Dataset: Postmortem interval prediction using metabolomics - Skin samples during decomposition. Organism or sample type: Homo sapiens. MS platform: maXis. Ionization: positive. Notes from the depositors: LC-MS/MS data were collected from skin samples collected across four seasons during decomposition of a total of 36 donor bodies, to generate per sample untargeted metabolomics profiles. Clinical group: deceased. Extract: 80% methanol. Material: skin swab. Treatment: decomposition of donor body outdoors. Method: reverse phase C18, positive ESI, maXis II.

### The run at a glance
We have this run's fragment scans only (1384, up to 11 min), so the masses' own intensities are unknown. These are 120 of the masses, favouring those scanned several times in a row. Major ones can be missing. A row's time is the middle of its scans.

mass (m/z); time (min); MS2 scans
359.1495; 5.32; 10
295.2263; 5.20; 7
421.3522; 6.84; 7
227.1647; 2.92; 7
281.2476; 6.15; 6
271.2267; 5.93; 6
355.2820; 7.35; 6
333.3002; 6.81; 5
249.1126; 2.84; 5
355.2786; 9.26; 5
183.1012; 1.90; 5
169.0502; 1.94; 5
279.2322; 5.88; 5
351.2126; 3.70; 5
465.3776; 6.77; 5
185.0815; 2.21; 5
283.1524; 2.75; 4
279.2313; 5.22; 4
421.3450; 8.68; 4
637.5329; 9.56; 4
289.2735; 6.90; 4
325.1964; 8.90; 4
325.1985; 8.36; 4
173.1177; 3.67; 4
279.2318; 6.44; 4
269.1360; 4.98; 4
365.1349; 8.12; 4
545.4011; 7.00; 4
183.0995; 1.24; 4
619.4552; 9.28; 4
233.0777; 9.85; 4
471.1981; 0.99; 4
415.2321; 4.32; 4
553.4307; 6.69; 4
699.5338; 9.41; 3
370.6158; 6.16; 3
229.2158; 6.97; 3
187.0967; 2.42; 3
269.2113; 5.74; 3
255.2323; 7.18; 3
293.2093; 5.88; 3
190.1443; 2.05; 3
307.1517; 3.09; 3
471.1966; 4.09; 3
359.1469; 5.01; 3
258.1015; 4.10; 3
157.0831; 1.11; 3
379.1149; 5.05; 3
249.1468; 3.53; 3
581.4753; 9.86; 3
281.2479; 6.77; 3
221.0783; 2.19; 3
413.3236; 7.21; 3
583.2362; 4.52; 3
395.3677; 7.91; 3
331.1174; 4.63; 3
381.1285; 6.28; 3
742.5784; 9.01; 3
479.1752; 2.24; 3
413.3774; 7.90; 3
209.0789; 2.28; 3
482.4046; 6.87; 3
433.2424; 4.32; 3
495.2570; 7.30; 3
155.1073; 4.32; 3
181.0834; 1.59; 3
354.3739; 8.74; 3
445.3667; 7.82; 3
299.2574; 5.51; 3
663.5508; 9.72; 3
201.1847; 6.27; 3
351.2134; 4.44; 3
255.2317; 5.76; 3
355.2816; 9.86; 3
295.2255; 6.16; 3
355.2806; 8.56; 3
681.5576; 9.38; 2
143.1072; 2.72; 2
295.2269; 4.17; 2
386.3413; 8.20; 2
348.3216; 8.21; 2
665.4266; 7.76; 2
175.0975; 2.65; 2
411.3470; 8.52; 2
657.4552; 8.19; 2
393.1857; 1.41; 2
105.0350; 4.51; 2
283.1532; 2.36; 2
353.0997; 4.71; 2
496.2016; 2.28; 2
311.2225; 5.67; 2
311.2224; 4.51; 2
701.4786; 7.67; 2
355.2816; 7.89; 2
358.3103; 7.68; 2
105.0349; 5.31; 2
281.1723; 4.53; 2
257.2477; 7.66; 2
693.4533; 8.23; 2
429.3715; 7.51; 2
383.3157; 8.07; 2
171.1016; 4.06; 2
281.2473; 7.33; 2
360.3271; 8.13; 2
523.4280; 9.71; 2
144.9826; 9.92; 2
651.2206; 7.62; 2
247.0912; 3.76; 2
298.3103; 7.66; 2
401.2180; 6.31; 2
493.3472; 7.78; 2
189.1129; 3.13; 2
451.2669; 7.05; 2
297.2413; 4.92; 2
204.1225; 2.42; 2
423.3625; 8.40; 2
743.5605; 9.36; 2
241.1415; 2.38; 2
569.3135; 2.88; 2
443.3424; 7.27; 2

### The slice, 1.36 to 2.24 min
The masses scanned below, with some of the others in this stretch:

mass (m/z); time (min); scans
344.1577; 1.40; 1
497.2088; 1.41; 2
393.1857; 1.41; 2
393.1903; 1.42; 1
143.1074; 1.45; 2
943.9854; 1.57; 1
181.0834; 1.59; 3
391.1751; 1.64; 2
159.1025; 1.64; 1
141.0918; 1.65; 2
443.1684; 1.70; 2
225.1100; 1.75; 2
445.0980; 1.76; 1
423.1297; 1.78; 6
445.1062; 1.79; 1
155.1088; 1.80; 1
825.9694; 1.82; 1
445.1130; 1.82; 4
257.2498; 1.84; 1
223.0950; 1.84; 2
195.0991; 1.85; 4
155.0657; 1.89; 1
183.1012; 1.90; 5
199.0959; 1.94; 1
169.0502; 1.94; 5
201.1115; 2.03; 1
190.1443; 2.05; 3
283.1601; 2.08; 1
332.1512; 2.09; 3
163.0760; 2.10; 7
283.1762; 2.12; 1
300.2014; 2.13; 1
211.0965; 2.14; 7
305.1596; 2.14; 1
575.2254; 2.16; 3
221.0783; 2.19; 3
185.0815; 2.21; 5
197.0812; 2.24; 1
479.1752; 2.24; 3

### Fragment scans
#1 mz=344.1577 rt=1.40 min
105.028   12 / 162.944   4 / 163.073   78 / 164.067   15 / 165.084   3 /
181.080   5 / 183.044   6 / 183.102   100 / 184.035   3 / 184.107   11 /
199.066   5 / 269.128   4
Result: [M+H]+ of C20H22O5; best candidate, uncertain: Di(propylene glycol) dibenzoate, CC(COCC(C)OC(=O)c1ccccc1)OC(=O)c1ccccc1. The selected precursor is its M+1 isotope peak. Confidence 0.56.

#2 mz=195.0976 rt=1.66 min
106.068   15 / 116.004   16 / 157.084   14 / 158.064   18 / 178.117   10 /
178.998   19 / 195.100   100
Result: Best ion formula, uncertain: C9H16NaO3+. A better scan would help confirm this.

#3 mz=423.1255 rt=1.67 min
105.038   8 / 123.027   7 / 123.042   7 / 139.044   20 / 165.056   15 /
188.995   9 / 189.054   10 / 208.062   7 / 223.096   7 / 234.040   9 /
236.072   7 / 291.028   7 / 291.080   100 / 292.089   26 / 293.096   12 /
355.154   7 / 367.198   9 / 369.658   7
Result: Best ion formula, uncertain: C20H23O10+. Much of the strong signal is not assigned to this ion.

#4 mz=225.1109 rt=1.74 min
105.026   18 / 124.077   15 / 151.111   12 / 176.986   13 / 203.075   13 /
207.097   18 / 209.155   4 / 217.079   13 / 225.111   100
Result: Losses from the precursor: C2H2O3 to 151.111.

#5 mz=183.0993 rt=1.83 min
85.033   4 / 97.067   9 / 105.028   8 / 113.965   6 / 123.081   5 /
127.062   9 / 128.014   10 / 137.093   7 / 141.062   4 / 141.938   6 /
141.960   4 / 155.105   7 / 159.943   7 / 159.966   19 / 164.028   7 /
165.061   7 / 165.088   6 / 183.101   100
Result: Best ion formula, uncertain: C10H15O3+. A better scan would help confirm this.

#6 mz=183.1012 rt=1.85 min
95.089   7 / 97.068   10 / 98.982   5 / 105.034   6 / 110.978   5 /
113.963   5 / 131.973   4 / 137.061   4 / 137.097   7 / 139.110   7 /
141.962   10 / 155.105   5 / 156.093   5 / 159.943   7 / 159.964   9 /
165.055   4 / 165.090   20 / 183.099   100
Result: Losses from the precursor: H2O to 165.090, CH2O2 to 137.097, C2H6O to 137.061.

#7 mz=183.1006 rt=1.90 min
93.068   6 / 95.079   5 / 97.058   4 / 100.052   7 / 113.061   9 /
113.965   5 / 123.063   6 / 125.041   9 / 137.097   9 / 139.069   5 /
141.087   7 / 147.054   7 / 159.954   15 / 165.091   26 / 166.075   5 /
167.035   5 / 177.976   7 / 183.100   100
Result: Best ion formula, uncertain: C10H15O3+.

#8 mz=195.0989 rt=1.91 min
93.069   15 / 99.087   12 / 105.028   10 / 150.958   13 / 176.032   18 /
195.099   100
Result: Best ion formula, uncertain: C9H16NaO3+. A better scan would help confirm this.

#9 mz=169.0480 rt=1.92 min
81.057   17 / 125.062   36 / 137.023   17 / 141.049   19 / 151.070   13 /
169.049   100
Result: Ion C8H9O4+, likely [M+H]+ of C8H8O4; structure open. A better scan would help confirm this. Confidence 0.77.
Candidates for C8H8O4 [M+H]+, with the chance of each: 2,6-Dimethoxyquinone, COC1=CC(=O)C=C(OC)C1=O (19%); 3,6-dimethoxycyclohexa-3,5-diene-1,2-dione, COC1=CC=C(OC)C(=O)C1=O (8%); 4,5-dimethoxycyclohexa-3,5-diene-1,2-dione, COC1=CC(=O)C(=O)C=C1OC (6%); something else (67%)
Annotated peaks: 125.062 C7H9O2+ (CO2 lost); 137.023 C7H5O3+ (CH4O lost); 169.049 precursor

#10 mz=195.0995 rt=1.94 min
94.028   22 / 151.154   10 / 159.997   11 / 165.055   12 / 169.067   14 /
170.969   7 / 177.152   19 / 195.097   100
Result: Best ion formula, uncertain: C9H16NaO3+. A better scan would help confirm this.

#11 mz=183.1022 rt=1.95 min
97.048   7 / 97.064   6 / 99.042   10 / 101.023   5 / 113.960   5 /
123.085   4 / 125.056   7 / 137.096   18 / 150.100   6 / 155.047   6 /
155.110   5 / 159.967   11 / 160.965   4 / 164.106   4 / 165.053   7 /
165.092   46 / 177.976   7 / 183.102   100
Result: Ion C10H15O3+, likely [M+H]+ of C10H14O3; structure open. Confidence 0.76.
Candidates for C10H14O3 [M+H]+, with the chance of each: 2-(1-hydroxypropylidene)-5-methylcyclohexane-1,3-dione, CCC(O)=C1C(=O)CC(C)CC1=O (14%); something else (86%)
Annotated peaks: 97.064 C6H9O+ (C4H6O2 lost); 101.023 C4H5O3+ (C6H10 lost); 137.096 C9H13O+ (CH2O2 lost); 165.092 C10H13O2+ (H2O lost); 183.102 precursor

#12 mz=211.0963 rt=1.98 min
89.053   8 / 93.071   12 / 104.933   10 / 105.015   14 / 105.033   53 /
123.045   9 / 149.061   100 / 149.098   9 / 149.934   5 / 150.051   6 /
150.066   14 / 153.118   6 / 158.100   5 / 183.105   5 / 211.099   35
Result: Likely 2-(2-Hydroxyethoxy)ethyl benzoate, O=C(OCCOCCO)c1ccccc1 (C11H14O4, [M+H]+). Confidence 0.72. Likely class: Benzene and substituted derivatives.
Candidates for C11H14O4 [M+H]+, with the chance of each: 2-(2-Hydroxyethoxy)ethyl benzoate, O=C(OCCOCCO)c1ccccc1 (72%); something else (28%)
Annotated peaks: 93.071 C7H9+ (C4H6O4 lost); 105.033 C7H5O+ benzoyl; 123.045 C7H7O2+ (C4H8O2 lost); 149.061 C9H9O2+ (C2H6O2 lost)

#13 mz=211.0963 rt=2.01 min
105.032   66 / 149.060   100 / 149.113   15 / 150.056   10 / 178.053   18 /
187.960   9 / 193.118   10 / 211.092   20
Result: Likely 2-(2-Hydroxyethoxy)ethyl benzoate, O=C(OCCOCCO)c1ccccc1 (C11H14O4, [M+H]+). Confidence 0.80.
Candidates for C11H14O4 [M+H]+, with the chance of each: 2-(2-Hydroxyethoxy)ethyl benzoate, O=C(OCCOCCO)c1ccccc1 (80%); something else (20%)
Annotated peaks: 105.032 C7H5O+ benzoyl; 149.060 C9H9O2+ (C2H6O2 lost)

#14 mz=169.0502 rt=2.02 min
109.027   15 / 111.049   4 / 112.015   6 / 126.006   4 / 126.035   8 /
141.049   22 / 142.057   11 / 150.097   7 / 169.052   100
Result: Composition C8H9O4+; not identified further. A better scan would help confirm this.

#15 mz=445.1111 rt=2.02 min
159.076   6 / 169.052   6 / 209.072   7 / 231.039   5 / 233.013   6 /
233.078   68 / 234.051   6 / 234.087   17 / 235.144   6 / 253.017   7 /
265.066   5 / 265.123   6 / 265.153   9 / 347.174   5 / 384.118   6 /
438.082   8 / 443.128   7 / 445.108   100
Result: [M+Na]+ of C20H22O10; a weak lead is Oc1ccc(C2Oc3cc(OC4OCC(O)C(O)C4O)cc(O)c3CC2O)cc1O or something close to it. Another ion of the same compound would help confirm this. Confidence 0.52.
Annotated peaks: 233.078 C11H14NaO4+; 265.066 C11H14NaO6+ (C9H8O4 lost); 445.108 precursor

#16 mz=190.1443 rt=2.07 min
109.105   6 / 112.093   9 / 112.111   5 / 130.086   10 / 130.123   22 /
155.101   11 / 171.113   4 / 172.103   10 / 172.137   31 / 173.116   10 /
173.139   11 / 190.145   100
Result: Best ion formula, uncertain: C9H20NO3+.

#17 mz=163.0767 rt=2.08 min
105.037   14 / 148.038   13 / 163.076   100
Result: Best ion formula, uncertain: C10H11O2+. A better scan would help confirm this.

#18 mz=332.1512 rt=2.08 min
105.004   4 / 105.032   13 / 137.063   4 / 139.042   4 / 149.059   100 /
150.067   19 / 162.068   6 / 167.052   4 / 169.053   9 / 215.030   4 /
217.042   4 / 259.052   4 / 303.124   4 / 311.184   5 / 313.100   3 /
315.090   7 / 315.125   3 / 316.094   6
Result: Likely Diethylene glycol dibenzoate, O=C(OCCOCCOC(=O)c1ccccc1)c1ccccc1 (C18H18O5, [M+NH4]+). A better scan would help confirm this. Confidence 0.72.
Candidates for C18H18O5 [M+NH4]+, with the chance of each: Diethylene glycol dibenzoate, O=C(OCCOCCOC(=O)c1ccccc1)c1ccccc1 (72%); something else (28%)
Annotated peaks: 149.059 C9H9O2+ (C9H13NO3 lost)

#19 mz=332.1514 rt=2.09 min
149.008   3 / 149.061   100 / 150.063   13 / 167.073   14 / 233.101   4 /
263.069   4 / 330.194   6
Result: Ion C18H22NO5+, likely [M+NH4]+ of C18H18O5; structure open. Confidence 0.73.
Candidates for C18H18O5 [M+NH4]+, with the chance of each: Diethylene glycol dibenzoate, O=C(OCCOCCOC(=O)c1ccccc1)c1ccccc1 (38%); something else (62%)
Annotated peaks: 149.061 C9H9O2+ (C9H13NO3 lost)

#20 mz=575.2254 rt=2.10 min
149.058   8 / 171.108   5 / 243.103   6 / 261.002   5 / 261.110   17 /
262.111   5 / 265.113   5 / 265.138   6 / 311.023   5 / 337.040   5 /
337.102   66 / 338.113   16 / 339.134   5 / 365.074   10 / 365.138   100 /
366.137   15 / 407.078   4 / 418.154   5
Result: Ion C31H36NaO9+, likely [M+Na]+ of C31H36O9; structure open. Confidence 0.74.
Annotated peaks: 243.103 C15H15O3+; 337.102 C18H18NaO5+; 339.134 C22H20NaO2+

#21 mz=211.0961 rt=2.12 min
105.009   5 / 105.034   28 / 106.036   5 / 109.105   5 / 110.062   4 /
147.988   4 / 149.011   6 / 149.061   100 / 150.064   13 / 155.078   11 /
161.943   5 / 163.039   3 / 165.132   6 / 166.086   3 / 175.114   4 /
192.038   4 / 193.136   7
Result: Likely 2-(2-Hydroxyethoxy)ethyl benzoate, O=C(OCCOCCO)c1ccccc1 (C11H14O4, [M+H]+). A better scan would help confirm this. Confidence 0.76.
Candidates for C11H14O4 [M+H]+, with the chance of each: 2-(2-Hydroxyethoxy)ethyl benzoate, O=C(OCCOCCO)c1ccccc1 (76%); something else (24%)
Annotated peaks: 105.034 C7H5O+ benzoyl; 149.061 C9H9O2+ (C2H6O2 lost)

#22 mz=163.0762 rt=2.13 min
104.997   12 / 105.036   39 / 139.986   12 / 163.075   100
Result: Composition C10H11O2+; not identified further. A better scan would help confirm this.

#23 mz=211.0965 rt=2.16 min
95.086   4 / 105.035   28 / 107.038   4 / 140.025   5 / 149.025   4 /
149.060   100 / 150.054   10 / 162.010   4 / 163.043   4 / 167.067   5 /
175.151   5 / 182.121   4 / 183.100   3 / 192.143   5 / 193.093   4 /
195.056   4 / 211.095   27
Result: Likely 2-(2-Hydroxyethoxy)ethyl benzoate, O=C(OCCOCCO)c1ccccc1 (C11H14O4, [M+H]+). A better scan would help confirm this. Confidence 0.77.
Candidates for C11H14O4 [M+H]+, with the chance of each: 2-(2-Hydroxyethoxy)ethyl benzoate, O=C(OCCOCCO)c1ccccc1 (77%); something else (23%)
Annotated peaks: 95.086 C7H11+ (C4H4O4 lost); 105.035 C7H5O+ benzoyl; 149.060 C9H9O2+ (C2H6O2 lost); 211.095 precursor

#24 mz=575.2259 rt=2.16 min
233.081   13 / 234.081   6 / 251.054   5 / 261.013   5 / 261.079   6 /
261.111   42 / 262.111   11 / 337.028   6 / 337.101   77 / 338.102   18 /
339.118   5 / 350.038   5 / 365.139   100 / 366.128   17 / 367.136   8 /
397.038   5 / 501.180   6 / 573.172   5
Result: Ion C31H36NaO9+, likely [M+Na]+ of C31H36O9; structure open. A better scan would help confirm this. Confidence 0.73.
Annotated peaks: 337.101 C18H18NaO5+; 339.118 C18H20NaO5+

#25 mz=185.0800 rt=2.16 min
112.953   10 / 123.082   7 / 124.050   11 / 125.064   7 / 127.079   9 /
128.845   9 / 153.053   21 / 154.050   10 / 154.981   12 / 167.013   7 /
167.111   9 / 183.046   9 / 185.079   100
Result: Composition C9H13O4+; not identified further. A better scan would help confirm this.

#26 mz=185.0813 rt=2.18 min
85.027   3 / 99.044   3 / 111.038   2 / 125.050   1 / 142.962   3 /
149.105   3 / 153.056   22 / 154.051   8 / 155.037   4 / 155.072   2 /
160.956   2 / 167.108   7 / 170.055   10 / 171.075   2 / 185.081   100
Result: Composition C9H13O4+; not identified further. A better scan would help confirm this.

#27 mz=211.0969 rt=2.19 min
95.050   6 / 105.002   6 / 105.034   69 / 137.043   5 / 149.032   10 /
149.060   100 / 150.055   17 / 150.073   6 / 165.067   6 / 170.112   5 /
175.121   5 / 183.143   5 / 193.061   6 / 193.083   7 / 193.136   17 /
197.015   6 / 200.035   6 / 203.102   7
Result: Likely 2-(2-Hydroxyethoxy)ethyl benzoate, O=C(OCCOCCO)c1ccccc1 (C11H14O4, [M+H]+). Confidence 0.77. Likely class: Benzene and substituted derivatives. A better scan would help confirm this.
Candidates for C11H14O4 [M+H]+, with the chance of each: 2-(2-Hydroxyethoxy)ethyl benzoate, O=C(OCCOCCO)c1ccccc1 (77%); something else (23%)
Annotated peaks: 95.050 C6H7O+ (C5H8O3 lost); 105.034 C7H5O+ benzoyl; 149.060 C9H9O2+ (C2H6O2 lost)

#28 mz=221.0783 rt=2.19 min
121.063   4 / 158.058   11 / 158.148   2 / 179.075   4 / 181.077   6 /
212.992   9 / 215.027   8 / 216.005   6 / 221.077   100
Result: Best ion formula, uncertain: C10H14NaO4+. Another ion of the same compound would help confirm this.

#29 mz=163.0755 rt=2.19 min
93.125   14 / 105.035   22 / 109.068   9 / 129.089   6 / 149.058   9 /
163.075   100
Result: Composition C10H11O2+; not identified further. A better scan would help confirm this.

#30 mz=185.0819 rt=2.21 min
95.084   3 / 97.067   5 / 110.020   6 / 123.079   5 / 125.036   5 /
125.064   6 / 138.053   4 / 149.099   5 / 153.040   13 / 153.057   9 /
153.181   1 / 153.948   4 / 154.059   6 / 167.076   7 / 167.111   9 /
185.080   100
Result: Composition C9H13O4+; not identified further. A better scan would help confirm this.

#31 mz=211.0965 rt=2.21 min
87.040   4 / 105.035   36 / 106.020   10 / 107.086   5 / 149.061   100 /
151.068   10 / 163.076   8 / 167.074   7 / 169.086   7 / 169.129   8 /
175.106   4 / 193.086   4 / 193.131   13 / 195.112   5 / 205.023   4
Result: Ion C11H15O4+, likely [M+H]+ of C11H14O4; structure open. Confidence 0.81.
Candidates for C11H14O4 [M+H]+, with the chance of each: 2-(2-Hydroxyethoxy)ethyl benzoate, O=C(OCCOCCO)c1ccccc1 (46%); something else (54%)
Annotated peaks: 105.035 C7H5O+ (C4H10O3 lost); 107.086 C8H11+ (C3H4O4 lost); 149.061 C9H9O2+ (C2H6O2 lost); 163.076 C10H11O2+ (CH4O2 lost); 169.086 C9H13O3+ (C2H2O lost); 193.086 C11H13O3+ (H2O lost)

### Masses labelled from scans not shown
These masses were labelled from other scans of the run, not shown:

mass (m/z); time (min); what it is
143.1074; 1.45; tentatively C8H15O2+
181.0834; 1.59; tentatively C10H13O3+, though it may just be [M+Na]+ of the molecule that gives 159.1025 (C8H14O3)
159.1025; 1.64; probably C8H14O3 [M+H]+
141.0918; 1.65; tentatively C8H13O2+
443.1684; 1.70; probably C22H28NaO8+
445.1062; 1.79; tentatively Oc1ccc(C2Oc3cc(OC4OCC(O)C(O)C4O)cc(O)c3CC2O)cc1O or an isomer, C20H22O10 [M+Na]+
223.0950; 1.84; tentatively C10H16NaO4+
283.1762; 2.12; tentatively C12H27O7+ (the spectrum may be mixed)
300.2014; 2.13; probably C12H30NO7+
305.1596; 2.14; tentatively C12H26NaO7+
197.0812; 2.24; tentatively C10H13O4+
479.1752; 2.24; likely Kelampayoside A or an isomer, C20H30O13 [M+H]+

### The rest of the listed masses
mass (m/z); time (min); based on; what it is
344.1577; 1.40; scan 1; perhaps an isotope peak of C20H23O5+
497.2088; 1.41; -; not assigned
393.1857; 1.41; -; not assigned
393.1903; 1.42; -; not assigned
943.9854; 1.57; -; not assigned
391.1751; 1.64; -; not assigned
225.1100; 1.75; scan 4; not assigned
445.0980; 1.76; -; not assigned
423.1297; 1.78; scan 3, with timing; probably [M+H]+ of the molecule that gives 445.1130 (C20H22O10)
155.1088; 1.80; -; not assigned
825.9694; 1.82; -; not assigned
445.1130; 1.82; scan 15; tentatively Oc1ccc(C2Oc3cc(OC4OCC(O)C(O)C4O)cc(O)c3CC2O)cc1O or an isomer, C20H22O10 [M+Na]+
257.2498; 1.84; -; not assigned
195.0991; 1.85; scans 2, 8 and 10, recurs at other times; tentatively C9H16NaO3+ (perhaps background, or a peak's tail)
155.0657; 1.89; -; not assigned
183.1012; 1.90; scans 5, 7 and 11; probably C10H14O3 [M+H]+
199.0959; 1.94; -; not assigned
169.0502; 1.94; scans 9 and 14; probably C8H8O4 [M+H]+
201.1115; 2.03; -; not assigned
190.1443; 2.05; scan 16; tentatively C9H20NO3+
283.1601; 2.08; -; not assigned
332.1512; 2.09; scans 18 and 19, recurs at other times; likely Diethylene glycol dibenzoate, C18H18O5 [M+NH4]+, usually a lab contaminant (perhaps background, or a peak's tail)
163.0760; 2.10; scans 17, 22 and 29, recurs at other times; tentatively C10H11O2+ (perhaps background, or a peak's tail)
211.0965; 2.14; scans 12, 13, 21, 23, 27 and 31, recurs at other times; likely 2-(2-Hydroxyethoxy)ethyl benzoate, C11H14O4 [M+H]+, usually a lab contaminant (perhaps background, or a peak's tail)
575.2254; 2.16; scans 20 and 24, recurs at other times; probably C31H36O9 [M+Na]+ (perhaps background, or a peak's tail)
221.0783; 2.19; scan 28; tentatively C10H14NaO4+
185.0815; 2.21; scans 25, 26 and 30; probably C9H13O4+

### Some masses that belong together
- At 1.82 min, 2 masses probably come from one molecule, tentatively Oc1ccc(C2Oc3cc(OC4OCC(O)C(O)C4O)cc(O)c3CC2O)cc1O or an isomer (C20H22O10): 445.1130 [M+Na]+ and 423.1297 [M+H]+.